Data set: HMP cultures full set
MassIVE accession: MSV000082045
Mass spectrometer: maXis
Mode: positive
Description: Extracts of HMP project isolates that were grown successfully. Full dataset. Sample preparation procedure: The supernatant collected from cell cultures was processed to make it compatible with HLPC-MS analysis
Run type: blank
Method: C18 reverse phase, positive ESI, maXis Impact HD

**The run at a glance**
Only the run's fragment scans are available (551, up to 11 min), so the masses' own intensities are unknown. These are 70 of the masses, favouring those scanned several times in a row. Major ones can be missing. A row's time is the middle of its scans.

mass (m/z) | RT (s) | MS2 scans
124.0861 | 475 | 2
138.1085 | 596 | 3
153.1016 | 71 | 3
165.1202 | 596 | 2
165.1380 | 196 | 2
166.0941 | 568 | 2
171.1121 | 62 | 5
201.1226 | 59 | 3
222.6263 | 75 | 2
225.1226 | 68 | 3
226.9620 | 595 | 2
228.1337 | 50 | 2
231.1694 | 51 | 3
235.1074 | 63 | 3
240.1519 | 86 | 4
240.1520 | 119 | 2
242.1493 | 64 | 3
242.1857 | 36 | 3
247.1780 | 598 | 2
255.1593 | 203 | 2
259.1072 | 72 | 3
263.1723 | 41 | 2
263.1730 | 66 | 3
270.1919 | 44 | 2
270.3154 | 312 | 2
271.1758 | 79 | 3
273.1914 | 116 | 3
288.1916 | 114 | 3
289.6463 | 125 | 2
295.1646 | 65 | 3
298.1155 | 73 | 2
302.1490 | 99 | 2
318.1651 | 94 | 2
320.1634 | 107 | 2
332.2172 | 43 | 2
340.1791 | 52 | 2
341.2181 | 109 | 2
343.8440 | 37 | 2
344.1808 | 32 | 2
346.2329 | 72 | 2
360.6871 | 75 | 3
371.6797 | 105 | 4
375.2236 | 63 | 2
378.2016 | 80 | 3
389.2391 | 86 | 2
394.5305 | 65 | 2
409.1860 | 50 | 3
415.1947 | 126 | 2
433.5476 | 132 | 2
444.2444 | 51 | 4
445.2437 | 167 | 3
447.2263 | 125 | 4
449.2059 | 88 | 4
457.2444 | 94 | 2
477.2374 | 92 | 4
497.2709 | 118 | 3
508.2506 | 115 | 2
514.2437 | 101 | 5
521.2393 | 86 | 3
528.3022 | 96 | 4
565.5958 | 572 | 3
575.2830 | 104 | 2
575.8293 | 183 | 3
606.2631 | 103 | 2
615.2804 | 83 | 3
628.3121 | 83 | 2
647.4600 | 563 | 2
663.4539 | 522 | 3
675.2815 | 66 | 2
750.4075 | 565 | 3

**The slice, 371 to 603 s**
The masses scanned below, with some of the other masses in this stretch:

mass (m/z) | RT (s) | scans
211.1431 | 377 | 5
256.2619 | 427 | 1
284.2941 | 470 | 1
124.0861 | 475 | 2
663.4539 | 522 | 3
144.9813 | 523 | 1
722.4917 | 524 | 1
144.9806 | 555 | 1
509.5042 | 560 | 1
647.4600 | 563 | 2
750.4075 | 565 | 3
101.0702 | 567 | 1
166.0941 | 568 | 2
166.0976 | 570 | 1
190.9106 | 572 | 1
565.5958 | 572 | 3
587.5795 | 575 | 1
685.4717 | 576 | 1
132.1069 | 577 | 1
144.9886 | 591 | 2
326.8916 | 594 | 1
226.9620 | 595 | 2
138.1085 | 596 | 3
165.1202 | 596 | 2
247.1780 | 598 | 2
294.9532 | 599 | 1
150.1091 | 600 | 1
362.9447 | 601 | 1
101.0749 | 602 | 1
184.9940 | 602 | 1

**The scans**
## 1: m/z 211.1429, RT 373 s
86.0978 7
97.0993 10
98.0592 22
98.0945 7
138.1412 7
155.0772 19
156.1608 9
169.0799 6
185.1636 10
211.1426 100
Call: The ion is C11H19N2O2+. This scan alone may not settle the call.

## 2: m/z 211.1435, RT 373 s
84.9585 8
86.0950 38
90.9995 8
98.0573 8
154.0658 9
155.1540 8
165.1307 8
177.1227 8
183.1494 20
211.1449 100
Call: Ion C11H19N2O2+, likely [M+H]+ of C11H18N2O2; structure open.

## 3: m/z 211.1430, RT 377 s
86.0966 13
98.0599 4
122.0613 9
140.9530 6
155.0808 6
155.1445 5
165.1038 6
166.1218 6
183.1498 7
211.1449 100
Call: Tentative composition C11H19N2O2+. (p = 0.85). Likely class: Carboxylic acids and derivatives.
Fragment ions: m/z 86.0966 C5H12N+; m/z 98.0599 C5H8NO+; m/z 155.0808 C7H11N2O2+ (C4H8 lost); m/z 166.1218 C10H16NO+ (CH3NO lost); m/z 183.1498 C10H19N2O+ (CO lost); m/z 211.1449 C11H19N2O2+ precursor
Chance of each structure for C11H18N2O2 [M+H]+: 0.12 CCCCC1NC(=O)C2CCCN2C1=O; 0.10 Cyclo(proline-leucine), CC(C)CC1NC(=O)C2CCCN2C1=O; 0.78 none of these

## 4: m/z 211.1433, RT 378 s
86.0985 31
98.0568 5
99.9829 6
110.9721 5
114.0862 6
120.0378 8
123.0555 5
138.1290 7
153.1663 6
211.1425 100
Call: Ion C11H19N2O2+, likely [M+H]+ of C11H18N2O2; structure open.

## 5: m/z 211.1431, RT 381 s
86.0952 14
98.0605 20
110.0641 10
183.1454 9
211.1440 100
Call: Ion C11H19N2O2+, likely [M+H]+ of C11H18N2O2; structure open. (p = 0.83). Likely class: Carboxylic acids and derivatives.
Fragment ions: m/z 86.0952 C5H12N+; m/z 98.0605 C5H8NO+; m/z 211.1440 C11H19N2O2+ precursor

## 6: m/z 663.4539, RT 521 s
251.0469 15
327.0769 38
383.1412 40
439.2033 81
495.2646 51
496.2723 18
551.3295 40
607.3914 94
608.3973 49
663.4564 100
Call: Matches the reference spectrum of Tris(2,4-di-tert-butylphenyl)phosphate. Formula C42H63O4P, ion [M+H]+, structure CC(C)(C)c1ccc(OP(=O)(Oc2ccc(C(C)(C)C)cc2C(C)(C)C)Oc2ccc(C(C)(C)C)cc2C(C)(C)C)c(C(C)(C)C)c1. Compound class: Organic acids and derivatives > Organic phosphoric acids and derivatives.
Fragment ions: m/z 383.1412 C22H24O4P+; m/z 439.2033 C26H32O4P+; m/z 495.2646 C30H40O4P+; m/z 496.2723 C30H41O4P+•; m/z 551.3295 C34H48O4P+; m/z 607.3914 C38H56O4P+ (C4H8 lost); m/z 608.3973 C38H57O4P+•; m/z 663.4564 C42H64O4P+ precursor

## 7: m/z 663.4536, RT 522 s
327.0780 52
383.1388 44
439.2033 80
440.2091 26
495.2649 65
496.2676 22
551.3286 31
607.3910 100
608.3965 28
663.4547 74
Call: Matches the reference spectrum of Tris(2,4-di-tert-butylphenyl)phosphate. Formula C42H63O4P, ion [M+H]+, structure C(C)(C)(C)c1ccc(OP(=O)(Oc2ccc(C(C)(C)C)cc2C(C)(C)C)Oc2ccc(C(C)(C)C)cc2C(C)(C)C)c(C(C)(C)C)c1. (Organic acids and derivatives / Organic phosphoric acids and derivatives).
Fragment ions: m/z 383.1388 C22H24O4P+; m/z 439.2033 C26H32O4P+; m/z 495.2649 C30H40O4P+; m/z 551.3286 C34H48O4P+; m/z 607.3910 C38H56O4P+ (C4H8 lost); m/z 663.4547 C42H64O4P+ precursor

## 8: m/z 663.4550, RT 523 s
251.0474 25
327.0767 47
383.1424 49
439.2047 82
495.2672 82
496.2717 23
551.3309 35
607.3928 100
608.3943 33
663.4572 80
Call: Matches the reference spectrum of Tris(2,4-di-tert-butylphenyl)phosphate. Formula C42H63O4P, ion [M+H]+, structure CC(C)(C)c1ccc(OP(=O)(Oc2ccc(C(C)(C)C)cc2C(C)(C)C)Oc2ccc(C(C)(C)C)cc2C(C)(C)C)c(C(C)(C)C)c1. Belongs to Organic acids and derivatives / Organic phosphoric acids and derivatives.
Fragment ions: m/z 327.0767 C18H16O4P+; m/z 383.1424 C22H24O4P+; m/z 439.2047 C26H32O4P+; m/z 495.2672 C30H40O4P+; m/z 551.3309 C34H48O4P+; m/z 607.3928 C38H56O4P+ (C4H8 lost); m/z 663.4572 C42H64O4P+ precursor

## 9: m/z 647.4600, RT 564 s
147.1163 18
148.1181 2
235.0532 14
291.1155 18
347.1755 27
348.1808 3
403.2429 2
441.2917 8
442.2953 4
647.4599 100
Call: [M+H]+ of C42H63O3P; best candidate, uncertain: Irgafos 168, CC(C)(C)c1ccc(OP(Oc2ccc(C(C)(C)C)cc2C(C)(C)C)Oc2ccc(C(C)(C)C)cc2C(C)(C)C)c(C(C)(C)C)c1. (p = 0.68). Likely class: Benzene and substituted derivatives.
Fragment ions: m/z 147.1163 C11H15+; m/z 347.1755 C20H28O3P+; m/z 647.4599 C42H64O3P+ precursor
Chance of each structure for C42H63O3P [M+H]+: 0.68 Irgafos 168, CC(C)(C)c1ccc(OP(Oc2ccc(C(C)(C)C)cc2C(C)(C)C)Oc2ccc(C(C)(C)C)cc2C(C)(C)C)c(C(C)(C)C)c1; 0.03 tris[2-tert-butyl-4-(2-methylpropyl)phenyl] phosphite, CC(C)Cc1ccc(OP(Oc2ccc(CC(C)C)cc2C(C)(C)C)Oc2ccc(CC(C)C)cc2C(C)(C)C)c(C(C)(C)C)c1; 0.29 none of these

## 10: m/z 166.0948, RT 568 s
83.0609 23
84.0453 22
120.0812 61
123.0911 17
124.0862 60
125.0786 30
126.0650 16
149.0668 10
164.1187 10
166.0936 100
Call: Mass differences fit NH3 to 149.0668. Fragments with one fitting formula: 84.0453 C4H6NO+, 83.0609 C4H7N2+. Possible markers: 84.0453 (glutamate or glutamine fragment).

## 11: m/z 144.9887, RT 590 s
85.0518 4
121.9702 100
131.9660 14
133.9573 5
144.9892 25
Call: Likely inorganic or metal-containing ion. (p = 0.80)

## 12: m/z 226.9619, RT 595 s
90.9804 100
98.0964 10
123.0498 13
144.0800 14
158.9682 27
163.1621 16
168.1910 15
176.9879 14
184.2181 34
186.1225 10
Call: No annotation.

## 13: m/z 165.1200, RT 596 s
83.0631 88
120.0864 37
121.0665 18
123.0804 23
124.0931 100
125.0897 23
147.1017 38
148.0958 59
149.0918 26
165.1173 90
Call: The ion at 83.0631 would be the monomer if this is a proton-bound dimer.

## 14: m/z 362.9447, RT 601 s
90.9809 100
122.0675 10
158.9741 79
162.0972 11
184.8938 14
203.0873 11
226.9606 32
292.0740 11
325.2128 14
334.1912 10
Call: Likely inorganic or metal-containing ion. (p = 0.80)

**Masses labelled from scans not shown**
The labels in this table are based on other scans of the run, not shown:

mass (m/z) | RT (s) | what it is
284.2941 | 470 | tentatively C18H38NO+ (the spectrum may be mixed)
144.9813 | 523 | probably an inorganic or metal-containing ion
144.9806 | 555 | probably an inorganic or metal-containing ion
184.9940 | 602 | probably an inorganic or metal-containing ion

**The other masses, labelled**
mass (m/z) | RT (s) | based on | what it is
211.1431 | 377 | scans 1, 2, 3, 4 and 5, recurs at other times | probably C11H18N2O2 [M+H]+ (perhaps background, or a peak's tail)
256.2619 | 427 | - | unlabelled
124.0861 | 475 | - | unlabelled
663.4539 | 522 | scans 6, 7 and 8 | putatively Tris(2,4-di-tert-butylphenyl)phosphate, C42H63O4P [M+H]+, usually a lab contaminant
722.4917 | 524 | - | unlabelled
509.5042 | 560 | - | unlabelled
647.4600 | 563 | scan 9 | tentatively Irgafos 168, C42H63O3P [M+H]+, usually a lab contaminant
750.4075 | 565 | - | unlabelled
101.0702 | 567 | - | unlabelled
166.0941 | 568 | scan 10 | unlabelled
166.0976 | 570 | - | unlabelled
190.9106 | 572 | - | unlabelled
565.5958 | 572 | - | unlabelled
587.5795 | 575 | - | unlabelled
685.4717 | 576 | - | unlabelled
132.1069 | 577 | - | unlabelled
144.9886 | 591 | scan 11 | probably an inorganic or metal-containing ion
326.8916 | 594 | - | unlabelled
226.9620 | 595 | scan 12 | unlabelled
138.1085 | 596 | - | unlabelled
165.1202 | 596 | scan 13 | unlabelled
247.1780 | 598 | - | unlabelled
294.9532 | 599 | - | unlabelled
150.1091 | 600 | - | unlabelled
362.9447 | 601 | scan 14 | probably an inorganic or metal-containing ion
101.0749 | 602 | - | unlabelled